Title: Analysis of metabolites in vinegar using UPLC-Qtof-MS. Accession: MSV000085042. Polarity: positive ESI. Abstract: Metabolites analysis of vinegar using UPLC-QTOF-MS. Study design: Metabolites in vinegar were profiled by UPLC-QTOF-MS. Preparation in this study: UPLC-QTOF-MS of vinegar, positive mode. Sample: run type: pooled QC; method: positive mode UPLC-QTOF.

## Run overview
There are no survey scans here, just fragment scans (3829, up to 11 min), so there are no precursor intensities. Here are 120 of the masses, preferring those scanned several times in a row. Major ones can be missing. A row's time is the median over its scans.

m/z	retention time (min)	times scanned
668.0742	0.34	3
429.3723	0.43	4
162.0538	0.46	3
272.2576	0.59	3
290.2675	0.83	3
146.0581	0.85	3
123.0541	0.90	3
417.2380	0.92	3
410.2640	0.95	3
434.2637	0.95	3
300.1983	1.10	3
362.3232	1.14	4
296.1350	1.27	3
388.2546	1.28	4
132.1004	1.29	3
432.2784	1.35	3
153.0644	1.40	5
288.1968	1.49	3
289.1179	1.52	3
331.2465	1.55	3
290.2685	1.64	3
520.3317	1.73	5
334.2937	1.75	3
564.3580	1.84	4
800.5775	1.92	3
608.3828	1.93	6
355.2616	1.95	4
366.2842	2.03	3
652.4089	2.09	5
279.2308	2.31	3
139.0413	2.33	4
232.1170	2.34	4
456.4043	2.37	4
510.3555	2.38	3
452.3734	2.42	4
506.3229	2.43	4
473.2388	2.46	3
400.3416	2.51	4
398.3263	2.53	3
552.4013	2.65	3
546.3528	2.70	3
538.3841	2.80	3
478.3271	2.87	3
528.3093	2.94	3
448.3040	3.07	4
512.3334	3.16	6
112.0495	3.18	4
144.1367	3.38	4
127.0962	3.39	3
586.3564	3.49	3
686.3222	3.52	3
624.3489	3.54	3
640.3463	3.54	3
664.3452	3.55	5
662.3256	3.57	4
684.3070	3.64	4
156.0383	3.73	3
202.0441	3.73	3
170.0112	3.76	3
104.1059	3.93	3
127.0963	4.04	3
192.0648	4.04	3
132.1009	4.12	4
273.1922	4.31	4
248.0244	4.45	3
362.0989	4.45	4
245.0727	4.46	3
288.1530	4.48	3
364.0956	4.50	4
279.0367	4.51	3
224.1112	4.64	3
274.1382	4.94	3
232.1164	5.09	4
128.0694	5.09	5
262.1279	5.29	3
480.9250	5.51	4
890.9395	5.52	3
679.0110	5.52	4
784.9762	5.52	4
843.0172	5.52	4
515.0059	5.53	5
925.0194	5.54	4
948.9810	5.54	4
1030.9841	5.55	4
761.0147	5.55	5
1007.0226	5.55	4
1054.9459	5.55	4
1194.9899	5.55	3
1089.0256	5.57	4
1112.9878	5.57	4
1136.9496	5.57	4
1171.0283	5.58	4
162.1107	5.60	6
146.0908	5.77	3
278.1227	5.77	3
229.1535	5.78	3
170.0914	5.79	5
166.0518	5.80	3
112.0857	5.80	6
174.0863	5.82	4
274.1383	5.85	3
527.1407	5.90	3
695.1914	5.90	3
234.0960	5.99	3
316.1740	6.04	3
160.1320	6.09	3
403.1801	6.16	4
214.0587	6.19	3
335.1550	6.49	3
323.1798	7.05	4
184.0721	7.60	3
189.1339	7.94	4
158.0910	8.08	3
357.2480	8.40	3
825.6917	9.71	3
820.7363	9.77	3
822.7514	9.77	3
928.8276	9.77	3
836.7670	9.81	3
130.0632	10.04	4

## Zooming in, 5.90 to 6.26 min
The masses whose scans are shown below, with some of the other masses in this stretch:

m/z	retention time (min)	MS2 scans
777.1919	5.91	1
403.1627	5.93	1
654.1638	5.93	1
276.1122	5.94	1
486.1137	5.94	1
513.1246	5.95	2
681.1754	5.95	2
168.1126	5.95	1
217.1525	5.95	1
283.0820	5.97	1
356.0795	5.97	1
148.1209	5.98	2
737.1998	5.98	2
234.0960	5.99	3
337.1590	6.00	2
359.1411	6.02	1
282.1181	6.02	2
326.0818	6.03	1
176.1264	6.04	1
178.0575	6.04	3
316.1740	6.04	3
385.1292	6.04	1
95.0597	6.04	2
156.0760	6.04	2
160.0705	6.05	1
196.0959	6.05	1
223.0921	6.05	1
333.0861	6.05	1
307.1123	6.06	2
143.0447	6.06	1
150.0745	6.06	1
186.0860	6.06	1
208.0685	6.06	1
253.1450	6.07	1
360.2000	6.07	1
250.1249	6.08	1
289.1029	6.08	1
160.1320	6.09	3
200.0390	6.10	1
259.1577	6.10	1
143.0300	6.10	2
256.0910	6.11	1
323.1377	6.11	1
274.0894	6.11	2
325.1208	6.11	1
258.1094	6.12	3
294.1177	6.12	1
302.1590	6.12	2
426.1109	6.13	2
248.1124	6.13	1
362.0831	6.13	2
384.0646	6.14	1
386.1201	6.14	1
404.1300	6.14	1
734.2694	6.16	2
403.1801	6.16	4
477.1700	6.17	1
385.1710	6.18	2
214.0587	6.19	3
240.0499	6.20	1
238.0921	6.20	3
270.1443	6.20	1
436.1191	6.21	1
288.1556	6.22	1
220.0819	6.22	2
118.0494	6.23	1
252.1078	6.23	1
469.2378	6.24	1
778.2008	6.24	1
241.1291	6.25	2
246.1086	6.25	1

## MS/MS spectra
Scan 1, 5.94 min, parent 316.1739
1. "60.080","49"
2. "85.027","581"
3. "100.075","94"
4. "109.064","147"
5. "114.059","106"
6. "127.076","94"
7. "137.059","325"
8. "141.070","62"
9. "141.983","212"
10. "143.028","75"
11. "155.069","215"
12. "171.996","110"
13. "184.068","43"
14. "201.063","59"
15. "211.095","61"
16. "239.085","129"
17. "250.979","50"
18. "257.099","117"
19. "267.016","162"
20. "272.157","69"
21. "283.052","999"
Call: Level 3: CAR 8:2;O2 | C15H25NO6 | [M+H]+.
Annotated peaks:
  257.099 C12H17O6+ (C3H9N lost)
  211.095 C11H15O4+
  155.069 C8H11O3+
  141.070 C11H9+
  137.059 C8H9O2+
  127.076 C7H11O2+
  109.064 C7H9O+
  100.075 C5H10NO+
  85.027 C4H5O2+
  60.080 C3H10N+

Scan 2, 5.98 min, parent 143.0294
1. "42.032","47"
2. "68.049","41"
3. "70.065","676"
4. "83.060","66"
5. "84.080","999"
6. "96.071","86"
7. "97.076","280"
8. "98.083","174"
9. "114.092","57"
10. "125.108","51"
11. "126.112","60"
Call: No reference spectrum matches. No confident formula.

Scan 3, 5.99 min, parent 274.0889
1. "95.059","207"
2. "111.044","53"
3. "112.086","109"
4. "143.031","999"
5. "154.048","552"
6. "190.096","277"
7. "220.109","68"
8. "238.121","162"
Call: Likely formula C9H17NO7 ([M+Na]+, ion C9H17NNaO7+). Another ion of the same compound would help confirm this.
Annotated peaks:
  143.031 C4H8NaO4+
  111.044 C6H7O2+

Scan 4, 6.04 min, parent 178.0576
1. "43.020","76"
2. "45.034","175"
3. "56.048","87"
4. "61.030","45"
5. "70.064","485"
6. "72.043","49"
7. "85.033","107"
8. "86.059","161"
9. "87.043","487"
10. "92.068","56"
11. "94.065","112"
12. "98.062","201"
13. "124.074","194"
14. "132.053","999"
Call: Likely histidine, NC(Cc1c[nH]cn1)C(=O)O (C6H9N3O2, [M+Na]+). Class: Carboxylic acids and derivatives. Another ion of the same compound would help confirm this.
Annotated peaks:
  132.053 C5H7N3Na+ (CH2O2 lost)
  94.065 C6H8N+ (HN2NaO2 lost)
  87.043 C4H7O2+ (C2H2N3Na lost)
  86.059 C4H8NO+ (C2HN2NaO lost)
  72.043 C3H6NO+
  70.064 C4H8N+
  61.030 C2H5O2+
  56.048 C3H6N+
  45.034 C2H5O+

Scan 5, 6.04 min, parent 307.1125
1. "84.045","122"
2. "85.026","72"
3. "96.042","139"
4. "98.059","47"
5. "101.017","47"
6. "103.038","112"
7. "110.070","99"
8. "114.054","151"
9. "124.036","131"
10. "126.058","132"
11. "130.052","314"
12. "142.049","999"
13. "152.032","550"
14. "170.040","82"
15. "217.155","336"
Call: Composition C14H20NaO6+; not identified further. Another ion of the same compound would help confirm this. Much of the strong signal is not assigned to this ion.

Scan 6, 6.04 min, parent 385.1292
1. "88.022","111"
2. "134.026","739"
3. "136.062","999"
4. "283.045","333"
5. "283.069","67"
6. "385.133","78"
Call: Likely S-adenosylhomocysteine, Nc1ncnc2c1ncn2C1OC(CSCCC(N)C(=O)O)C(O)C1O (C14H20N6O5S, [M+H]+).
Possible structures for C14H20N6O5S [M+H]+ (probability):
  S-adenosylhomocysteine, Nc1ncnc2c1ncn2C1OC(CSCCC(N)C(=O)O)C(O)C1O, p=89%
  not listed, p=11%
Annotated peaks:
  283.045 C10H11N4O4S+
  134.026 C4H8NO2S+ (*SCCC(N)C(=O)O)
  88.022 C3H6NS+

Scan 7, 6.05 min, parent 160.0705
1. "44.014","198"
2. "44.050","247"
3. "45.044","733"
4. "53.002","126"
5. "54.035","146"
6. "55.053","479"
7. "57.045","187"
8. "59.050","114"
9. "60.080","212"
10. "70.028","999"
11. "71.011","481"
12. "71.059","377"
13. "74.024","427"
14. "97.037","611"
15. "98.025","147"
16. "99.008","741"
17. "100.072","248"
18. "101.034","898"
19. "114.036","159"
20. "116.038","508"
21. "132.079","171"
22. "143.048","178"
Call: Tentative composition C5H10N3O3+.
Annotated peaks:
  101.034 C3H5N2O2+ (C2H5NO lost)
  99.008 C4H3O3+ (CH7N3 lost)
  98.025 C4H4NO2+ (CH6N2O lost)
  74.024 C2H4NO2+ (C3H6N2O lost)
  71.059 C3H7N2+ (C2H3NO3 lost)
  70.028 C3H4NO+ (C2H6N2O2 lost)
  60.080 C3H10N+ (C2N2O3 lost)
  59.050 C3H7O+
  57.045 C2H5N2+
  55.053 C4H7+
  54.035 C3H4N+
  53.002 C3HO+
  44.050 C2H6N+
  44.014 CH2NO+

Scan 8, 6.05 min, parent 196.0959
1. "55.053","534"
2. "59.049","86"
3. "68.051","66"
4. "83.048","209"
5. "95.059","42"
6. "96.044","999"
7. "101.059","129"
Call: Composition C10H14NO3+; not identified further.
Possible structures for C10H13NO3 [M+H]+ (probability):
  5-(4-oxo-1-pyridinyl)pentanoic acid, O=C(O)CCCCn1ccc(=O)cc1, p=14%
  O=C([O-])CCCC[n+]1cccc(O)c1 (in silico), p=3%
  not listed, p=83%
Annotated peaks:
  101.059 C5H9O2+ (C5H5NO lost)
  96.044 C5H6NO+
  83.048 C5H7O+
  68.051 C4H6N+
  59.049 C3H7O+
  55.053 C4H7+

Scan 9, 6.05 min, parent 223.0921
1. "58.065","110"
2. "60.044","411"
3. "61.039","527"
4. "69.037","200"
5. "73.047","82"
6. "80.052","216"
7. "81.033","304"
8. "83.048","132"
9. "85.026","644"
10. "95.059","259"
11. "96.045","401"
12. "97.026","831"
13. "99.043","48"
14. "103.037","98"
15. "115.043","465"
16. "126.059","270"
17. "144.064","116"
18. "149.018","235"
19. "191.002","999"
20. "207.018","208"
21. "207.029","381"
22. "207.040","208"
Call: Likely formula C7H14N2O6 ([M+H]+, ion C7H15N2O6+). Class: Organooxygen compounds.
Possible structures for C7H14N2O6 [M+H]+ (probability):
  NC(=O)NC1OC(CO)C(O)C(O)C1O, p=26%
  not listed, p=74%
Annotated peaks:
  149.018 C3H5N2O5+ (C4H10O lost)
  144.064 C6H10NO3+ (CH5NO3 lost)
  103.037 C4H7O3+
  99.043 C5H7O2+
  97.026 C5H5O2+
  96.045 C5H6NO+
  95.059 C5H7N2+
  85.026 C4H5O2+
  83.048 C5H7O+
  81.033 C5H5O+
  60.044 C2H6NO+
  58.065 C3H8N+

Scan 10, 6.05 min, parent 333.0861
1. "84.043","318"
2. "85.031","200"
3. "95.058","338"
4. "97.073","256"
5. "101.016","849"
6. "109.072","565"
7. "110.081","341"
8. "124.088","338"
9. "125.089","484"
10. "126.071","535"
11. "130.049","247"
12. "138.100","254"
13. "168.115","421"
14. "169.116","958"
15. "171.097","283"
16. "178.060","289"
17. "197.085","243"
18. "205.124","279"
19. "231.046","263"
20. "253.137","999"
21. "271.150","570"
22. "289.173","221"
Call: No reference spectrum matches. No confident formula.

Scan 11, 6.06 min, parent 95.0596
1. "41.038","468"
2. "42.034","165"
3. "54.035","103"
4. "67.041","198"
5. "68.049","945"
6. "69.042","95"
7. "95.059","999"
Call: Composition C5H7N2+; not identified further.
Annotated peaks:
  95.059 precursor
  68.049 C4H6N+ (HCN lost)
  54.035 C3H4N+ (C2H3N lost)
  42.034 C2H4N+ (C3H3N lost)
  41.038 C3H5+ (C2H2N2 lost)

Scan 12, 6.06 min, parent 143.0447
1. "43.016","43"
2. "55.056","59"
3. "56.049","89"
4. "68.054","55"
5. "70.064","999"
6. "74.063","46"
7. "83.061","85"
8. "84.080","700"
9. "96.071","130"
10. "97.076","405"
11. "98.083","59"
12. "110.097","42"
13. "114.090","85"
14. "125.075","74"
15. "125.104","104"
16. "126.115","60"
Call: Tentative composition C5H7N2O3+. Another ion of the same compound would help confirm this. Much of the strong signal is not assigned to this ion.

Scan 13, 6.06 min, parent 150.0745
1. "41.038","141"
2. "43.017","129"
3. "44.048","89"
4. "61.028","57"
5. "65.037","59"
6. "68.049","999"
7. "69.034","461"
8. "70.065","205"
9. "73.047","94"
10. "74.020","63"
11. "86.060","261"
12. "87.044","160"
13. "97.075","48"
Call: Likely formula C5H11NO4 ([M+H]+, ion C5H12NO4+).
Possible structures for C5H11NO4 [M+H]+ (probability):
  NC(CC(O)CO)C(=O)O, p=19%
  5-aminocyclopentane-1,2,3,4-tetrol, NC1C(O)C(O)C(O)C1O, p=9%
  piperidine-2,3,4,5-tetrol, OC1CNC(O)C(O)C1O, p=8%
  not listed, p=64%
Annotated peaks:
  87.044 C4H7O2+ (CH5NO2 lost)
  86.060 C4H8NO+ (CH2O2 + H2O lost)
  70.065 C4H8N+ (CH4O4 lost)
  69.034 C4H5O+
  68.049 C4H6N+
  61.028 C2H5O2+ (C3H7NO2 lost)
  44.048 C2H6N+
  43.017 C2H3O+
  41.038 C3H5+

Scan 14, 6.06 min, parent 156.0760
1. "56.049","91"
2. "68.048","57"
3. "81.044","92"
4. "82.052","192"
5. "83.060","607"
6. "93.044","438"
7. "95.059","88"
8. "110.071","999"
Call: Appears at about the same time as scan 4, and the two masses fit one molecule, C6H9N3O2, as [M+Na]+ there and [M+H]+ here. [M+H]+, C6H9N3O2, OC(=O)C(N)Cc1c[nH]cn1, histidine [level 2]. (Organic acids and derivatives > Carboxylic acids and derivatives).
Annotated peaks:
  110.071 C5H8N3+ histidine immonium
  95.059 C5H7N2+ (CH3NO2 lost)
  93.044 C5H5N2+ (CH5NO2 lost)
  83.060 C4H7N2+ (*Cc1c[nH]cn1)
  81.044 C4H5N2+ (*Cc1c[nH]cn1)
  68.048 C4H6N+ (C2H4N2O2 lost)
  56.049 C3H6N+

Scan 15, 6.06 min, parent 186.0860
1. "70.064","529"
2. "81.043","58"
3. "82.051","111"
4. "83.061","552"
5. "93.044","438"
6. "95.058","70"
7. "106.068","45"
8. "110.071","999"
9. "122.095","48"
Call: Likely formula C7H11N3O3 ([M+H]+, ion C7H12N3O3+). Class: Carboxylic acids and derivatives.
Possible structures for C7H11N3O3 [M+H]+ (probability):
  2-(hydroxymethylamino)-3-(1H-imidazol-5-yl)propanoic acid, O=C(O)C(Cc1cnc[nH]1)NCO, p=20%
  methyl 2-amino-3-(1H-imidazol-5-yl)propaneperoxoate, COOC(=O)C(N)Cc1cnc[nH]1, p=18%
  NC(Cc1cnc[nH]1)C(=O)OCO (in silico), p=10%
  3-(1H-imidazol-5-yl)-2-(methoxyamino)propanoic acid, CONC(Cc1cnc[nH]1)C(=O)O, p=3%
  not listed, p=49%
Annotated peaks:
  110.071 C5H8N3+ (C2H4O3 lost)
  95.058 C5H7N2+ (C2H5NO3 lost)
  93.044 C5H5N2+ (C2H7NO3 lost)
  83.061 C4H7N2+
  81.043 C4H5N2+
  70.064 C4H8N+

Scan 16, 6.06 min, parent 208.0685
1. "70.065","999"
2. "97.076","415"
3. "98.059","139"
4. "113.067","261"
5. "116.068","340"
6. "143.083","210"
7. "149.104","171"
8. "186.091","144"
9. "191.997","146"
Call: Elutes with scan 15, and together they fit one molecule, C7H11N3O3, as [M+H]+ there and [M+Na]+ here. The ion is then C7H11N3NaO3+.
Annotated peaks:
  97.076 C5H9N2+
  70.065 C4H8N+

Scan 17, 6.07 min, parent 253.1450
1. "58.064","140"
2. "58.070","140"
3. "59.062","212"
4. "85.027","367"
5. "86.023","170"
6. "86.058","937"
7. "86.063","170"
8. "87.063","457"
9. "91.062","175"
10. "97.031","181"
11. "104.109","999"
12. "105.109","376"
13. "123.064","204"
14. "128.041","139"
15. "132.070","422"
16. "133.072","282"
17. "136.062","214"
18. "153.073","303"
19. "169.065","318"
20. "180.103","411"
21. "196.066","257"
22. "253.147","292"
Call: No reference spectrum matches. No confident formula. Low-mass fragments fit 59.062 C2H7N2+, 58.064 C3H8N+.

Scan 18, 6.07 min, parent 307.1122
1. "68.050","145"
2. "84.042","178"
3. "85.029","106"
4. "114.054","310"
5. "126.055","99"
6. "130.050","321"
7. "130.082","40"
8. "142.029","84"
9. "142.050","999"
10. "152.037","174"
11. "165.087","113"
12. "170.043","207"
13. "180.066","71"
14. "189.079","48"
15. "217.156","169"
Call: Composition C14H20NaO6+; not identified further. Another ion of the same compound would help confirm this. Much of the strong signal is not assigned to this ion.

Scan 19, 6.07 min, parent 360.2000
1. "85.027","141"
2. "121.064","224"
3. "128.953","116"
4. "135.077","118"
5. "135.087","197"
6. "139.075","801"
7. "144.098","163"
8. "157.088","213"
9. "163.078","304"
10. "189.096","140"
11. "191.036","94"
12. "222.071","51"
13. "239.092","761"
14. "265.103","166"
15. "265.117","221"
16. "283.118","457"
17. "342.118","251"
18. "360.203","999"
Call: Likely formula C17H29NO7 ([M+H]+, ion C17H30NO7+). Class: Fatty Acyls.
Annotated peaks:
  360.203 precursor
  283.118 C14H19O6+
  139.075 C8H11O2+
  121.064 C8H9O+
  85.027 C4H5O2+

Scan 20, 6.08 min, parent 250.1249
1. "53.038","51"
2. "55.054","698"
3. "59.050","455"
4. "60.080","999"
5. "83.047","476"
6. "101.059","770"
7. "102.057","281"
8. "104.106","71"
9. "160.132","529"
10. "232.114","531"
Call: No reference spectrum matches. Candidate ion formulas, none certain: C10H20NO6+, score 0.73. If right, neutral C10H19NO6, [M+H]+. Under C10H20NO6+: assigned product ions: 232.114 C10H18NO5+, 160.132 C8H18NO2+, 104.106 C5H14NO+, 101.059 C5H9O2+, 83.047 C5H7O+, 60.080 C3H10N+, 59.050 C3H7O+, 55.054 C4H7+, 53.038 C4H5+. Losses from the precursor: H2O to 232.114.

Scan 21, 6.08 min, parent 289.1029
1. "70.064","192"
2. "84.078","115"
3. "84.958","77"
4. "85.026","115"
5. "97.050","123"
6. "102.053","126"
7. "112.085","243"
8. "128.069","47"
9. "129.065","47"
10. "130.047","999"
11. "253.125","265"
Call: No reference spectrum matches. No confident formula. Losses from the precursor: HCl to 253.125. Low-mass fragments fit 102.053 C4H8NO2+, 70.064 C4H8N+. Often a marker: 70.064 (proline immonium); isomers are possible.

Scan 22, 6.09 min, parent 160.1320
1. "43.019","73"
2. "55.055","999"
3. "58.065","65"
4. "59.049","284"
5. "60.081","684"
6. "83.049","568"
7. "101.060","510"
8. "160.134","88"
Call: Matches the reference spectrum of 5-Aminovaleric acid betaine. Formula C8H18NO2, ion [M]+, structure C[N+](C)(C)CCCCC(=O)O. Regioisomers cannot be ruled out by MS2. Class: Fatty Acyls.
Annotated peaks:
  160.134 precursor
  101.060 C5H9O2+ (*CCCCC(=O)O)
  83.049 C5H7O+
  60.081 C3H10N+ protonated trimethylamine
  59.049 C3H7O+
  58.065 C3H8N+ dimethyliminium
  55.055 C4H7+
  43.019 C2H3O+

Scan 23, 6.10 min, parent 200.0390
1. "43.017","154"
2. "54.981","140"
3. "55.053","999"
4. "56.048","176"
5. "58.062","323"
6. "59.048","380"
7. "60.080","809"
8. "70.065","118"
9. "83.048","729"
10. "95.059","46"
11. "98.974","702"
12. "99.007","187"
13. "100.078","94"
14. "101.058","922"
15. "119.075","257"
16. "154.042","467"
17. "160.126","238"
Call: Elutes with scan 4, and the two masses fit one molecule, C6H9N3O2, as [M+Na]+ there and [M+2Na-H]+ here. Going by this scan only: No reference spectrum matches. Candidate ion formulas, none certain: C5H14NO3S2+, score 0.24. Low-mass fragments fit 70.065 C4H8N+, 59.048 C3H7O+, 43.017 C2H3O+.

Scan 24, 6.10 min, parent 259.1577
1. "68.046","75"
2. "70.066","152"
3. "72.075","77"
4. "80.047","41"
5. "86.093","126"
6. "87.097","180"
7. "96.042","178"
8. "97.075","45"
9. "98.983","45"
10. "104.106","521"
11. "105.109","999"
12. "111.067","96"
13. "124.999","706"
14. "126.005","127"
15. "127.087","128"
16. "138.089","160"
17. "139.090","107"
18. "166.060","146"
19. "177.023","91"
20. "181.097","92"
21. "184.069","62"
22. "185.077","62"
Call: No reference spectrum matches. No confident formula. Low-mass fragments fit 104.106 C5H14NO+, 70.066 C4H8N+. Often a marker: 104.106 (choline), 70.066 (proline immonium); isomers are possible.

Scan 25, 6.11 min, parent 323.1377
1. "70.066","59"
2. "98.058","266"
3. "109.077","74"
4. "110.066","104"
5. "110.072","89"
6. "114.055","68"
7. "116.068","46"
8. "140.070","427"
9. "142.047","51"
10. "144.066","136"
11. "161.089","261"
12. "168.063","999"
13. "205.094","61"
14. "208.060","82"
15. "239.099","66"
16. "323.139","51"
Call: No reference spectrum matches. No confident formula. Low-mass fragments fit 161.089 C6H13N2O3+, 114.055 C5H8NO2+, 109.077 C6H9N2+, 70.066 C4H8N+.

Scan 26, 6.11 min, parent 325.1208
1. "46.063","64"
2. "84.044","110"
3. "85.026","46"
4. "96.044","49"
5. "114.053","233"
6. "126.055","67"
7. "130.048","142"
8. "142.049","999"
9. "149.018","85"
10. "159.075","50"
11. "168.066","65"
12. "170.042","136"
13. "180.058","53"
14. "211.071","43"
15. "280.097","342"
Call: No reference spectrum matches. No confident formula. Losses from the precursor: CH3NO to 280.097. Low-mass fragments fit 46.063 C2H8N+.

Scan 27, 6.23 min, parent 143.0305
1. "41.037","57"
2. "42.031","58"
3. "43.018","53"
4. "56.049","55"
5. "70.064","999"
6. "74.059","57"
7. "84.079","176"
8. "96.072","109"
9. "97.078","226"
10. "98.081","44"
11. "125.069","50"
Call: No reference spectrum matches. No confident formula. Low-mass fragments fit 43.018 C2H3O+, 41.037 C3H5+.

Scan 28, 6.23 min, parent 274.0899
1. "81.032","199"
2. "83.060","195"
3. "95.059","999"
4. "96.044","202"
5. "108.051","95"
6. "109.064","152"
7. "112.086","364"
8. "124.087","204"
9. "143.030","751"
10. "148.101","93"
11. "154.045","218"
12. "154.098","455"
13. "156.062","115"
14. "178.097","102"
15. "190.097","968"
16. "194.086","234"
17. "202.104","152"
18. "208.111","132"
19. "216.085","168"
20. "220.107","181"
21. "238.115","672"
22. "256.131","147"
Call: Composition C9H17NNaO7+; not identified further. Another ion of the same compound would help confirm this.

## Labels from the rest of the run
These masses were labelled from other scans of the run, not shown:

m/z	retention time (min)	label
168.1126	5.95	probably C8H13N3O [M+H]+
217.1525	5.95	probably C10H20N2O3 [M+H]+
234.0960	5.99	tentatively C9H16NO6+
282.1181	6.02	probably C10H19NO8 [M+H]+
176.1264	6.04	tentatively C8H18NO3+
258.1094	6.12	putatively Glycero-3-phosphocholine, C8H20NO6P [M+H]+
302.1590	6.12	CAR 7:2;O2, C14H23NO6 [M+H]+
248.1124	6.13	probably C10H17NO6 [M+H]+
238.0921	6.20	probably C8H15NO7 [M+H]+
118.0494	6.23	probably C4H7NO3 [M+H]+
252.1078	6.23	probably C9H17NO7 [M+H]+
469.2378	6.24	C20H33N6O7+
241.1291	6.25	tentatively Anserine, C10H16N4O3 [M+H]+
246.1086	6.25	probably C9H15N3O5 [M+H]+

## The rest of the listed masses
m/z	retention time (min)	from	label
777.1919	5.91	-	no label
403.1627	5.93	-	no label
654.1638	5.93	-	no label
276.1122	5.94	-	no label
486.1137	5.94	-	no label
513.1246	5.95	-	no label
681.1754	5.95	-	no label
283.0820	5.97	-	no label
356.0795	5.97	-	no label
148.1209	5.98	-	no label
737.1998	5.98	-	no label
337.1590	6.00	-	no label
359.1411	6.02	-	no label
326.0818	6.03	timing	probably [M+2Na-H]+ of the molecule that gives 282.1181 (C10H19NO8)
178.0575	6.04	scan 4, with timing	probably [M+Na]+ of the molecule that gives 156.0760 (putatively histidine)
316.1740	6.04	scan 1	CAR 8:2;O2, C15H25NO6 [M+H]+
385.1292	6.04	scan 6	likely S-adenosylhomocysteine, C14H20N6O5S [M+H]+
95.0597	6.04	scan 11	C5H7N2+
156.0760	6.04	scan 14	putatively histidine, C6H9N3O2 [M+H]+
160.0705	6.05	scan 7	tentatively C5H10N3O3+
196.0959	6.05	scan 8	C10H14NO3+
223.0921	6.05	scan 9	probably C7H14N2O6 [M+H]+
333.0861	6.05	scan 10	no label
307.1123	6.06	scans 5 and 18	probably C14H20NaO6+ (the spectrum may be mixed)
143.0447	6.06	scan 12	tentatively C5H7N2O3+ (the spectrum may be mixed)
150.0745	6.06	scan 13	probably C5H11NO4 [M+H]+
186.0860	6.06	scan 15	probably C7H11N3O3 [M+H]+
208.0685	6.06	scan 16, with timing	probably [M+Na]+ of the molecule that gives 186.0860 (C7H11N3O3)
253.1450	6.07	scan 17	no label
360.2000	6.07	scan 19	probably C17H29NO7 [M+H]+
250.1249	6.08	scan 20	no label
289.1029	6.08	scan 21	no label
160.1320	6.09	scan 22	putatively 5-Aminovaleric acid betaine, C8H18NO2 [M]+
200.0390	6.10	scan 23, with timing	probably [M+2Na-H]+ of the molecule that gives 156.0760 (putatively histidine)
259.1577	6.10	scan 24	no label
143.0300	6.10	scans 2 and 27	no label
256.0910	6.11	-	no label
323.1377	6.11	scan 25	no label
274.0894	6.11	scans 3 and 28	probably C9H17NO7 [M+Na]+
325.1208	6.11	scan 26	no label
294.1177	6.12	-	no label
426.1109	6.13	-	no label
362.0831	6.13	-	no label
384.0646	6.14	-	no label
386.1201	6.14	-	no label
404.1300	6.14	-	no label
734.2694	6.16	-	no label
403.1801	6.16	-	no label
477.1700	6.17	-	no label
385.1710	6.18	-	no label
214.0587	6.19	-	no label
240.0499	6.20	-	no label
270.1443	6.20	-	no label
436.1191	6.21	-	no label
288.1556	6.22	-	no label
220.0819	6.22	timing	probably [M+H-H2O]+ of the molecule that gives 238.0921 (C8H15NO7)
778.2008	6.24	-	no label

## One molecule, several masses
- At 6.02 min, 2 masses probably come from one molecule, C10H19NO8: 282.1181 [M+H]+ and 326.0818 [M+2Na-H]+.
- At 6.04 min, 3 masses probably come from one molecule, putatively histidine (C6H9N3O2): 156.0760 [M+H]+, 178.0575 [M+Na]+ and 200.0390 [M+2Na-H]+.
- At 6.06 min, 2 masses probably come from one molecule, C7H11N3O3: 186.0860 [M+H]+ and 208.0685 [M+Na]+.
- At 6.20 min, 2 masses probably come from one molecule, C8H15NO7: 238.0921 [M+H]+ and 220.0819 [M+H-H2O]+.